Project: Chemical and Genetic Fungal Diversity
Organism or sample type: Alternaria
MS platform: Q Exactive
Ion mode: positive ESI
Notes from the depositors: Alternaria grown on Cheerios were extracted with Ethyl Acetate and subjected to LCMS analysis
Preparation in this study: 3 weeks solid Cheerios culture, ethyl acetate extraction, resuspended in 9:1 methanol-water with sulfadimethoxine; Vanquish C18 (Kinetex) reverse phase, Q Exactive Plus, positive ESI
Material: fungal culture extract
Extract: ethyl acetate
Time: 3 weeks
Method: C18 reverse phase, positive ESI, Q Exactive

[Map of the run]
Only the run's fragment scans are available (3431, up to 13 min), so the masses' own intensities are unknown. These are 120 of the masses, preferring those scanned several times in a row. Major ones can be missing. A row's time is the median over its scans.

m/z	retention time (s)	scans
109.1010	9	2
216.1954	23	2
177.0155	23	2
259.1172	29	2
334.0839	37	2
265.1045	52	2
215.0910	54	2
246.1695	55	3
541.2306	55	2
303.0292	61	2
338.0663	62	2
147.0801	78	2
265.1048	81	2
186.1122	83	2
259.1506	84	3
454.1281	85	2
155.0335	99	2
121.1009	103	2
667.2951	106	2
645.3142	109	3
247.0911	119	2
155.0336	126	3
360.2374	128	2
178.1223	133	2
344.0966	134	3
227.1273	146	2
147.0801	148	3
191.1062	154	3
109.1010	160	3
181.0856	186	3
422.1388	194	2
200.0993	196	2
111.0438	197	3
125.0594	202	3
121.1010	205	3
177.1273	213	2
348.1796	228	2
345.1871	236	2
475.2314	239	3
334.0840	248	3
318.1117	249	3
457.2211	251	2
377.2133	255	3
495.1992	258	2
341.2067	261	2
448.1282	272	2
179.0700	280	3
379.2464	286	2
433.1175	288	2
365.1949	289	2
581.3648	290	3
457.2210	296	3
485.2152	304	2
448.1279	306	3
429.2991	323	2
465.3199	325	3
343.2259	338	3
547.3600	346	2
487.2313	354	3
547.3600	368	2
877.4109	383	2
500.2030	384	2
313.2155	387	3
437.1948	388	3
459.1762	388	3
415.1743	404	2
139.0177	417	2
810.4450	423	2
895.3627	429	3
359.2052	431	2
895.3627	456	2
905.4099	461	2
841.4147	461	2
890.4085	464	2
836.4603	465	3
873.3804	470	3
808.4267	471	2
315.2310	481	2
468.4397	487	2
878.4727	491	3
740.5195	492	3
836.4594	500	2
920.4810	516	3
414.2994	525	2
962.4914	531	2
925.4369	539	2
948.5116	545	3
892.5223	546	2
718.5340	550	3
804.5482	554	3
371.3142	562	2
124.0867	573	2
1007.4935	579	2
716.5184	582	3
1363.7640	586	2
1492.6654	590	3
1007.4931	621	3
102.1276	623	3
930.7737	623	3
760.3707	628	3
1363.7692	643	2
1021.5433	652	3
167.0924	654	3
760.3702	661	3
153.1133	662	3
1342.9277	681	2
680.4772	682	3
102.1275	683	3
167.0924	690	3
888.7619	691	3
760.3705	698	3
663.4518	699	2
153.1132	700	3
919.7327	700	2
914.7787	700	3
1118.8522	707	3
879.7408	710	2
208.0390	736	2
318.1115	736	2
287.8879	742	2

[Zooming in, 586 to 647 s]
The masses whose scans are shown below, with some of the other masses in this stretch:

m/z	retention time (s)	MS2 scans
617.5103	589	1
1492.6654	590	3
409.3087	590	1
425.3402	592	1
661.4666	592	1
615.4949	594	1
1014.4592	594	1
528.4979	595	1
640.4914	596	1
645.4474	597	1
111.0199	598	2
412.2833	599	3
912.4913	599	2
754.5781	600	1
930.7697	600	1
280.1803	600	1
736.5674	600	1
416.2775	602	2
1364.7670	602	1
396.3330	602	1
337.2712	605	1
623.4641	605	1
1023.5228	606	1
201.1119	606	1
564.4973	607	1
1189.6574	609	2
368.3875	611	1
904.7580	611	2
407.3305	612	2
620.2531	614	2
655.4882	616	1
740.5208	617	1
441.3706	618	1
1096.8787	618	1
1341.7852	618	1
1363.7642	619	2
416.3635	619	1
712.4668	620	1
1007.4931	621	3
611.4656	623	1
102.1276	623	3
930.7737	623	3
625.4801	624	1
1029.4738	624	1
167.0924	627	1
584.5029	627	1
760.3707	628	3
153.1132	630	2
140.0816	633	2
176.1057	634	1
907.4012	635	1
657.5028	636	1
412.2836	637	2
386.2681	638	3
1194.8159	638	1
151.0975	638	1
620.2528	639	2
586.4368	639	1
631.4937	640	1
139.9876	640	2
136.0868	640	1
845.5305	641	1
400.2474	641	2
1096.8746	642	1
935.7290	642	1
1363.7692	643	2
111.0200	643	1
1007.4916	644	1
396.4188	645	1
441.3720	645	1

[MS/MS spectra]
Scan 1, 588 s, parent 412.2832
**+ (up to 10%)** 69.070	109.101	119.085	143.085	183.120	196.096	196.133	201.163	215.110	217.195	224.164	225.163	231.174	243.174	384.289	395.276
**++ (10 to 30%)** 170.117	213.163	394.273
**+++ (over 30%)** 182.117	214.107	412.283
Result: Ion formula C26H38NO3+; adduct and structure open. Estimated probability 0.99. Class: Prenol lipids.
Peak formulas, by exact mass: 412.283 precursor; 394.273 C26H36NO2+ (loss of H2O); 384.289 C25H38NO2+ (loss of CO); 243.174 C17H23O+; 231.174 C16H23O+; 225.163 C17H21+; 224.164 C13H22NO2+; 217.195 C16H25+; 213.163 C16H21+; 201.163 C15H21+; 196.133 C11H18NO2+; 196.096 C10H14NO3+; 182.117 C10H16NO2+; 170.117 C9H16NO2+; 143.085 C11H11+; 119.085 C9H11+; 109.101 C8H13+; 69.070 C5H9+

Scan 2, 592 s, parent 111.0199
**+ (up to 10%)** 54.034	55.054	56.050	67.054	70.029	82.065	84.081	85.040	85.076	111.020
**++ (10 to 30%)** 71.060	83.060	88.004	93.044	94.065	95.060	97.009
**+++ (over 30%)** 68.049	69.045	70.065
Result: No formula scored well. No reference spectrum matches.

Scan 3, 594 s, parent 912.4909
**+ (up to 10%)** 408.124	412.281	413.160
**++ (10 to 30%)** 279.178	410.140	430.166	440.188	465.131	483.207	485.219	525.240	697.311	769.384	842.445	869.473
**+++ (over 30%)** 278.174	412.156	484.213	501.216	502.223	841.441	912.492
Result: Tentative composition C46H74NO17+. This ion alone may not settle the call. Estimated probability 0.59.
Peak formulas, by exact mass: 912.492 precursor; 869.473 C44H71NO16+•; 841.441 C42H67NO16+•; 769.384 C38H59NO15+•; 697.311 C30H51NO17+•; 501.216 C20H37O14+; 483.207 C20H35O13+; 465.131 C29H21O6+; 410.140 C16H26O12+•; 278.174 C16H24NO3+

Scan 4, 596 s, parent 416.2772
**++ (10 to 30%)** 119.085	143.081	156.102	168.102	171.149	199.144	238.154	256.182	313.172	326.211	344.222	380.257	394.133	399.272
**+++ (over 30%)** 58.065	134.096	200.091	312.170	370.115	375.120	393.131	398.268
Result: Ion C25H38NO4+, likely [M+H]+ of C25H37NO4; structure open. Estimated probability 0.97.
Chance of each structure for C25H37NO4 [M+H]+: CC1CC(C)C2C(C=CC(C3(C)OC3C)C2C(=O)C2=C(O)C(C(C)C)N(C)C2=O)C1: 0.26; something else: 0.74
Peak formulas, by exact mass: 398.268 C25H36NO3+ (loss of H2O); 380.257 C25H34NO2+ (loss of 2 H2O); 344.222 C21H30NO3+ (loss of C4H8O); 326.211 C21H28NO2+ (loss of C4H10O2); 256.182 C18H24O+•; 200.091 C9H14NO4+; 168.102 C9H14NO2+; 156.102 C8H14NO2+; 134.096 C9H12N+; 119.085 C9H11+; 58.065 C3H8N+

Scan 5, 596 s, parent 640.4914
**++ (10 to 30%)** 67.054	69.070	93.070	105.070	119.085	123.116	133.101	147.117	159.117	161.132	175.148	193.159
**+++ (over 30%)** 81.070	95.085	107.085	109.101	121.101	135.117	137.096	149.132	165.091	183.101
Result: Ranked ion formulas (unconfirmed): C40H66NO5+ 0.84. Top candidate: [M+NH4]+ of C40H62O5. If C40H66NO5+: fragment formulas: 193.159 C13H21O+, 183.101 C10H15O3+, 175.148 C13H19+, 165.091 C10H13O2+, 161.132 C12H17+, 159.117 C12H15+, 149.132 C11H17+, 147.117 C11H15+, 137.096 C9H13O+, 135.117 C10H15+, 133.101 C10H13+, 123.116 C9H15+, 119.085 C9H11+, 109.101 C8H13+, 107.085 C8H11+, 105.070 C8H9+, 95.085 C7H11+, 93.070 C7H9+, 81.070 C6H9+, 69.070 C5H9+, 67.054 C5H7+. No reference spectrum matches.

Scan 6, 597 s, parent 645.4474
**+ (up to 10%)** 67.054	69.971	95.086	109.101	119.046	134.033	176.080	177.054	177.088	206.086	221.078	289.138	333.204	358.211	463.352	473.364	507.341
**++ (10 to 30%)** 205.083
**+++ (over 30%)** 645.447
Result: Tentative composition C37H66KO6+. This ion alone may not settle the call.

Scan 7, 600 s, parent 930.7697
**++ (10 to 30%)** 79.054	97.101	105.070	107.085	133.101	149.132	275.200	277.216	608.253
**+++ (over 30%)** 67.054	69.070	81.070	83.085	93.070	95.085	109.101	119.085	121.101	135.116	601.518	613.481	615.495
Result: Ion C57H104NO8+, likely [M+NH4]+ of C57H100O8; structure open. Estimated probability 0.87.
Peak formulas, by exact mass: 615.495 C39H67O5+; 613.481 C39H65O5+; 601.518 C39H69O4+; 277.216 C18H29O2+; 275.200 C18H27O2+; 149.132 C11H17+; 135.116 C10H15+; 133.101 C10H13+; 119.085 C9H11+; 109.101 C8H13+; 107.085 C8H11+; 105.070 C8H9+; 97.101 C7H13+; 95.085 C7H11+; 93.070 C7H9+; 83.085 C6H11+; 81.070 C6H9+; 79.054 C6H7+; 69.070 C5H9+; 67.054 C5H7+

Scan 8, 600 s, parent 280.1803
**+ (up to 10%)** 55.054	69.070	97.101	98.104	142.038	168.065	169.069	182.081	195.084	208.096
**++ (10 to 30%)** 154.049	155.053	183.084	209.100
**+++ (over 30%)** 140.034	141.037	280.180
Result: Small ions: 97.101 C7H13+, 69.070 C5H9+, 55.054 C4H7+. No formula scored well. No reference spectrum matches.

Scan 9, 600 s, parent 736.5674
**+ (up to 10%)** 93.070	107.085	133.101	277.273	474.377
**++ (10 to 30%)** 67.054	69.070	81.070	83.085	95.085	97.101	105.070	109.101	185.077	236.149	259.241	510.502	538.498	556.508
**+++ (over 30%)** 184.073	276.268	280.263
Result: Small ions: 133.101 C10H13+, 109.101 C8H13+, 107.085 C8H11+, 105.070 C8H9+, 97.101 C7H13+, 95.085 C7H11+, 93.070 C7H9+, 83.085 C6H11+, 81.070 C6H9+, 69.070 C5H9+, 67.054 C5H7+. No formula scored well. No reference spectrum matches.

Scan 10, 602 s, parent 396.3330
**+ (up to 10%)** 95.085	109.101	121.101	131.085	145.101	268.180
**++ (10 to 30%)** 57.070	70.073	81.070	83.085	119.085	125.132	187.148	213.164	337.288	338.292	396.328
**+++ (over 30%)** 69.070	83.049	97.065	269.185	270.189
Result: Small ions: 145.101 C11H13+, 131.085 C10H11+, 125.132 C9H17+, 119.085 C9H11+, 109.101 C8H13+, 97.065 C6H9O+, 95.085 C7H11+, 83.085 C6H11+, 83.049 C5H7O+, 81.070 C6H9+, 69.070 C5H9+, 57.070 C4H9+. No formula scored well. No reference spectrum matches.

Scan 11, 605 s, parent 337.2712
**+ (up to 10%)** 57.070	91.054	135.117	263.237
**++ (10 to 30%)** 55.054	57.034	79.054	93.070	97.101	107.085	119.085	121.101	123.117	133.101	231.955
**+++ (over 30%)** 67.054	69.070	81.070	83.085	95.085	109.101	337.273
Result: Probably MG 18:2, C21H38O4, as [M+H-H2O]+. Estimated probability 0.70.
Peak formulas, by exact mass: 337.273 precursor; 263.237 C18H31O+ (loss of C3H6O2); 135.117 C10H15+; 133.101 C10H13+; 123.117 C9H15+; 119.085 C9H11+; 109.101 C8H13+; 107.085 C8H11+; 97.101 C7H13+; 95.085 C7H11+; 93.070 C7H9+; 91.054 C7H7+; 83.085 C6H11+; 81.070 C6H9+; 79.054 C6H7+; 69.070 C5H9+; 67.054 C5H7+; 57.070 C4H9+; 57.034 C3H5O+; 55.054 C4H7+

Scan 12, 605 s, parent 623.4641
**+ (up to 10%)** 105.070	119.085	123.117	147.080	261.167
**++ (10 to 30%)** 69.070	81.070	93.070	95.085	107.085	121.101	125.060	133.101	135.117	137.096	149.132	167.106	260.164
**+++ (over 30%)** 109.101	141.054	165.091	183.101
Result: Small ions: 165.091 C10H13O2+, 149.132 C11H17+, 141.054 C7H9O3+, 137.096 C9H13O+, 135.117 C10H15+, 133.101 C10H13+, 125.060 C7H9O2+, 123.117 C9H15+, 119.085 C9H11+, 109.101 C8H13+, 107.085 C8H11+, 105.070 C8H9+, 95.085 C7H11+, 93.070 C7H9+, 81.070 C6H9+, 69.070 C5H9+. Ranked ion formulas (unconfirmed): C40H63O5+ 0.32. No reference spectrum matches.

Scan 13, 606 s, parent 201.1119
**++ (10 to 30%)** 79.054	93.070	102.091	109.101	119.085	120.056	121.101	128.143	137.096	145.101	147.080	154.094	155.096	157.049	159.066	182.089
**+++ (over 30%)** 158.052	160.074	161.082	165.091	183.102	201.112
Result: Ion C10H17O4+, likely [M+H]+ of C10H16O4; structure open.

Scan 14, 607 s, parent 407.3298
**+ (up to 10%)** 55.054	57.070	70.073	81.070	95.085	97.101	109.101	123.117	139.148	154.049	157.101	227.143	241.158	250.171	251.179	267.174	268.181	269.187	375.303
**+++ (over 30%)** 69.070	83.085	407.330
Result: Tentative composition C29H43O+. Estimated probability 0.61.
Chance of each structure: CC(=CC(C)C1CCC2=C3C=CC4=CC(=O)CCC4(C)C3CCC21C)C(C)C(C)C as [M+H]+: 0.40; stigmasta-4,6,8(14),22-tetraen-3-one, CCC(C=CC(C)C1CCC2=C3C=CC4=CC(=O)CCC4(C)C3CCC21C)C(C)C as [M+H]+: 0.05; COC1C=C2C(=CCC3(C)C2CCC3C(C)C=CC(C)C(C)C)C2(C)CCC(O)CC12O as [M+H-2H2O]+: 0.04; something else: 0.51
Peak formulas, by exact mass: 407.330 precursor; 123.117 C9H15+; 83.085 C6H11+; 81.070 C6H9+; 69.070 C5H9+; 57.070 C4H9+

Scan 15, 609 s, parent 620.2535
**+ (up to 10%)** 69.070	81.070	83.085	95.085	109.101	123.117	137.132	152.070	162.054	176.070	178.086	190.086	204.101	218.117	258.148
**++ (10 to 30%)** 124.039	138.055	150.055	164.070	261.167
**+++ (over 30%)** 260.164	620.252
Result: Ranked ion formulas (unconfirmed): C27H42NO15+ 0.90. If C27H42NO15+: assigned ions: 260.164 C16H22NO2+, 258.148 C16H20NO2+, 204.101 C12H14NO2+, 178.086 C10H12NO2+, 164.070 C9H10NO2+, 150.055 C8H8NO2+. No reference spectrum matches.

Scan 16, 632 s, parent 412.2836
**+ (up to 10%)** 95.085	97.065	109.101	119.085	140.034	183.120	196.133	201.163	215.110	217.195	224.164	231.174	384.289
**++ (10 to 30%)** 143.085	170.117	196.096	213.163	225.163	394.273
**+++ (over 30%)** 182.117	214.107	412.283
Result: Ion formula C26H38NO3+; adduct and structure open. Estimated probability 0.99. Class: Prenol lipids.
Peak formulas, by exact mass: 412.283 precursor; 394.273 C26H36NO2+ (loss of H2O); 384.289 C25H38NO2+ (loss of CO); 231.174 C16H23O+; 225.163 C17H21+; 224.164 C13H22NO2+; 217.195 C16H25+; 213.163 C16H21+; 201.163 C15H21+; 196.133 C11H18NO2+; 196.096 C10H14NO3+; 182.117 C10H16NO2+; 170.117 C9H16NO2+; 143.085 C11H11+; 140.034 C6H6NO3+; 119.085 C9H11+; 109.101 C8H13+; 97.065 C6H9O+; 95.085 C7H11+

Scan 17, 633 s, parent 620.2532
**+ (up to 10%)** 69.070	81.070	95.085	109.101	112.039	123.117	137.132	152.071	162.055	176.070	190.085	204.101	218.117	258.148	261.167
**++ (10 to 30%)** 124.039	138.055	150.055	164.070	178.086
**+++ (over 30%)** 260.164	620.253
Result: Ranked ion formulas (unconfirmed): C27H42NO15+ 0.88. If C27H42NO15+: assigned ions: 260.164 C16H22NO2+, 258.148 C16H20NO2+, 204.101 C12H14NO2+, 190.085 C11H12NO2+, 178.086 C10H12NO2+, 164.070 C9H10NO2+, 150.055 C8H8NO2+, 123.117 C9H15+, 95.085 C7H11+. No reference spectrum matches.

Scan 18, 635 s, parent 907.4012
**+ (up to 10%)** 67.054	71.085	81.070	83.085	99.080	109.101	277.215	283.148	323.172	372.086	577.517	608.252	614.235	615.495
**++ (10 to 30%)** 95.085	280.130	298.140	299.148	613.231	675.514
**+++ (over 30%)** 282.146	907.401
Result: Small ions: 109.101 C8H13+, 99.080 C6H11O+, 95.085 C7H11+, 83.085 C6H11+, 81.070 C6H9+, 71.085 C5H11+, 67.054 C5H7+. No formula scored well. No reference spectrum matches.

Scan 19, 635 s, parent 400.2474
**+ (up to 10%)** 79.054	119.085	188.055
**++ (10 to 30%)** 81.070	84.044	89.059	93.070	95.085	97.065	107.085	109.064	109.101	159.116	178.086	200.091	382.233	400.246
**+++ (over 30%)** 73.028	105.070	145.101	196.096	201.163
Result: Likely Altersetin, CC=CC=CC1C=CC2CC(C)CCC2C1(C)C(O)=C1C(=O)NC(C(C)O)C1=O (C24H33NO4, [M+H]+). Estimated probability 0.77. Class: Pyrrolines.
Chance of each structure for C24H33NO4 [M+H]+: Altersetin, CC=CC=CC1C=CC2CC(C)CCC2C1(C)C(O)=C1C(=O)NC(C(C)O)C1=O: 0.77; CC=CC=CC1C=CC2CC(C)CCC2C1(C)C(O)=C1C(=O)C(CO)N(C)C1=O: 0.10; something else: 0.13
Peak formulas, by exact mass: 400.246 precursor; 201.163 C15H21+; 200.091 C9H14NO4+; 196.096 C10H14NO3+; 178.086 C10H12NO2+; 159.116 C12H15+; 145.101 C11H13+; 119.085 C9H11+; 109.101 C8H13+; 109.064 C7H9O+; 107.085 C8H11+; 105.070 C8H9+; 97.065 C6H9O+; 95.085 C7H11+; 93.070 C7H9+; 84.044 C4H6NO+; 81.070 C6H9+; 79.054 C6H7+; 73.028 C3H5O2+

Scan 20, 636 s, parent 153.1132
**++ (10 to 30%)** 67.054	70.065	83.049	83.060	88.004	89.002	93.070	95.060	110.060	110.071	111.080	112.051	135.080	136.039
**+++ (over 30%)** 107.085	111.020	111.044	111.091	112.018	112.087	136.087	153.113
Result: Ion formula C7H13N4+; adduct and structure open.

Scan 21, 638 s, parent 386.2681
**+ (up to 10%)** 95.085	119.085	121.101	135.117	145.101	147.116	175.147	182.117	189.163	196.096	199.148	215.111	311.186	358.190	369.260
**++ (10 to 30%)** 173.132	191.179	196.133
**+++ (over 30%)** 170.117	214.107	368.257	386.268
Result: Ion C24H36NO3+, likely [M+H]+ of C24H35NO3; structure open. Estimated probability 0.92.
Peak formulas, by exact mass: 386.268 precursor; 368.257 C24H34NO2+ (loss of H2O); 199.148 C15H19+; 196.133 C11H18NO2+; 196.096 C10H14NO3+; 191.179 C14H23+; 189.163 C14H21+; 182.117 C10H16NO2+; 175.147 C13H19+; 173.132 C13H17+; 170.117 C9H16NO2+; 145.101 C11H13+; 119.085 C9H11+; 95.085 C7H11+

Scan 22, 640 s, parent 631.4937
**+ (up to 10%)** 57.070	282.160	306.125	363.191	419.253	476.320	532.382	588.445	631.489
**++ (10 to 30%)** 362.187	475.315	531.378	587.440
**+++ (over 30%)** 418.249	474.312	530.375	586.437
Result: Losses from the precursor: C2H7N to 586.437. Ranked ion formulas (unconfirmed): C38H68N2O3P+ 0.09. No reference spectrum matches.

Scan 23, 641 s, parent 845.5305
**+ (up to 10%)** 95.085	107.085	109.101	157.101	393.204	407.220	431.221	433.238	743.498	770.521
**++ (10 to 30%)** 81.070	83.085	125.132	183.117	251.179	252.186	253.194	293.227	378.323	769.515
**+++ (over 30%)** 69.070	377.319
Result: Small ions: 157.101 C12H13+, 125.132 C9H17+, 109.101 C8H13+, 107.085 C8H11+, 95.085 C7H11+, 83.085 C6H11+, 81.070 C6H9+, 69.070 C5H9+. No formula scored well. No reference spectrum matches.

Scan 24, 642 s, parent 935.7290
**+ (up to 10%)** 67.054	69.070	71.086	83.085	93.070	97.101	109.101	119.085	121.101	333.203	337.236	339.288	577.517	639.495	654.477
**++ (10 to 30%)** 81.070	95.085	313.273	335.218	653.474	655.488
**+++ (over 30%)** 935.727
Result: Tentative composition C57H100NaO8+.
Peak formulas, by exact mass: 935.727 precursor; 655.488 C39H68NaO6+; 339.288 C21H39O3+; 337.236 C20H33O4+; 335.218 C18H32NaO4+; 333.203 C18H30NaO4+; 313.273 C19H37O3+; 119.085 C9H11+; 109.101 C8H13+; 97.101 C7H13+; 95.085 C7H11+; 93.070 C7H9+; 83.085 C6H11+; 81.070 C6H9+; 71.086 C5H11+; 69.070 C5H9+; 67.054 C5H7+

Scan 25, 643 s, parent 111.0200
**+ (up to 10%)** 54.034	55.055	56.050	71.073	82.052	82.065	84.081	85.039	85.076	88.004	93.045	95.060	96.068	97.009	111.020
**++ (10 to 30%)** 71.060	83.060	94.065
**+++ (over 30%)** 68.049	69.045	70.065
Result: No formula scored well. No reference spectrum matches.

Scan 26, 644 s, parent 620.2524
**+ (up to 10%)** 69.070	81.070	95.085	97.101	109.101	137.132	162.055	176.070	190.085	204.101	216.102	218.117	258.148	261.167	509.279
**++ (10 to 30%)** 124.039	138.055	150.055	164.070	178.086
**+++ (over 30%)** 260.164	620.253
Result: Ranked ion formulas (unconfirmed): C27H42NO15+ 0.53. If C27H42NO15+: peaks explained: 260.164 C16H22NO2+, 258.148 C16H20NO2+, 204.101 C12H14NO2+, 190.085 C11H12NO2+, 178.086 C10H12NO2+, 164.070 C9H10NO2+, 150.055 C8H8NO2+. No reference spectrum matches.

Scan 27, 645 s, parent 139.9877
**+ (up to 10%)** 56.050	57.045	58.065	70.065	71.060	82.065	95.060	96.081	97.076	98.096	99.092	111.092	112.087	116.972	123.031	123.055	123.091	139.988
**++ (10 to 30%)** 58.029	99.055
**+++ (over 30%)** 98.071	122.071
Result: No formula scored well. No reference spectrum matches.

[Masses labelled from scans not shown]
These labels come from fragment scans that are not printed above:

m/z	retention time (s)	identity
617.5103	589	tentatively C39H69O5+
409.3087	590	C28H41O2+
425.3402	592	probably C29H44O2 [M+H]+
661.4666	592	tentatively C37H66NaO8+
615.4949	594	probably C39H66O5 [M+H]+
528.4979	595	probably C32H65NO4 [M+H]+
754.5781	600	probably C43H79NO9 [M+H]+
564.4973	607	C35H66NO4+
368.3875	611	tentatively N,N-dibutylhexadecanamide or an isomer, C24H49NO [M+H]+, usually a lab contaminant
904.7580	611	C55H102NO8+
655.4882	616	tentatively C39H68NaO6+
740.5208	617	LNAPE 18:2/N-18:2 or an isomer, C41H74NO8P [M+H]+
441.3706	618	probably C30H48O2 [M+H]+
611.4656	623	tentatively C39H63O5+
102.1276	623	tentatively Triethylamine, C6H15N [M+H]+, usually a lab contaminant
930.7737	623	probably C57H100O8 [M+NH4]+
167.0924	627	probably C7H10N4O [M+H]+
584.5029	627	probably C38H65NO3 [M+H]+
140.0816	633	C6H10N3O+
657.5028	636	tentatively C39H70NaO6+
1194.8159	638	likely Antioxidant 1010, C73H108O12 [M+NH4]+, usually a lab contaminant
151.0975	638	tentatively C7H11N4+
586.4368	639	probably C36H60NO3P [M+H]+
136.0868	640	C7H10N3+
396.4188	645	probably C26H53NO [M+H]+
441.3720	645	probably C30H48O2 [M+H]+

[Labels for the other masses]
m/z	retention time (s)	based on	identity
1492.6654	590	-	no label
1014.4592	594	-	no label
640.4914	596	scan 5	no label
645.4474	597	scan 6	tentatively C37H66KO6+
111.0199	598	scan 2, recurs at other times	no label (perhaps background, or a peak's tail)
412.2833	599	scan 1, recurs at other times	C26H38NO3+ (perhaps background, or a peak's tail)
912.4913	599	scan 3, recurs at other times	tentatively C46H74NO17+ (perhaps background, or a peak's tail)
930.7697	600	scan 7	probably C57H100O8 [M+NH4]+
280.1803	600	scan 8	no label
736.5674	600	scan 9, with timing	probably [M+H-H2O]+ of the molecule that gives 754.5781 (C43H79NO9)
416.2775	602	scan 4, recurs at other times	probably C25H37NO4 [M+H]+ (perhaps background, or a peak's tail)
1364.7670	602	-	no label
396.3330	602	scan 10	no label
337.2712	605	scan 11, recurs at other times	likely MG 18:2, C21H38O4 [M+H-H2O]+ (perhaps background, or a peak's tail)
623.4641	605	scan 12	no label
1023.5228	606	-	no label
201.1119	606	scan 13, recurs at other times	probably C10H16O4 [M+H]+ (perhaps background, or a peak's tail)
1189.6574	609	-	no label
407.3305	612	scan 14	tentatively C29H43O+
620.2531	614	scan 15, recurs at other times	no label (perhaps background, or a peak's tail)
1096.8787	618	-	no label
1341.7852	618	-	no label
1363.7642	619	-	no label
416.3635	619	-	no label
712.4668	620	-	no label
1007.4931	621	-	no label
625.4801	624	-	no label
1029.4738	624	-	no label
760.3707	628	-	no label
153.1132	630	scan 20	probably C7H13N4+
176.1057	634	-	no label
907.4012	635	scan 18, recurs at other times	no label (perhaps background, or a peak's tail)
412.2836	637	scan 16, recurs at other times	C26H38NO3+ (perhaps background, or a peak's tail)
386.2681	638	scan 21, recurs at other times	probably C24H35NO3 [M+H]+ (perhaps background, or a peak's tail)
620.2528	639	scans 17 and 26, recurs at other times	no label (perhaps background, or a peak's tail)
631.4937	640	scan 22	no label
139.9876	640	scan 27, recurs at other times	no label (perhaps background, or a peak's tail)
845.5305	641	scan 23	no label
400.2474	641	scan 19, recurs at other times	likely Altersetin, C24H33NO4 [M+H]+ (perhaps background, or a peak's tail)
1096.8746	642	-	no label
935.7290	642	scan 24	tentatively C57H100NaO8+
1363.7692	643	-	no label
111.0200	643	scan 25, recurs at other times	no label (perhaps background, or a peak's tail)
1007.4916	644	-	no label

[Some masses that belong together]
- At 600 s, 2 masses probably come from one molecule, C43H79NO9: 754.5781 [M+H]+ and 736.5674 [M+H-H2O]+.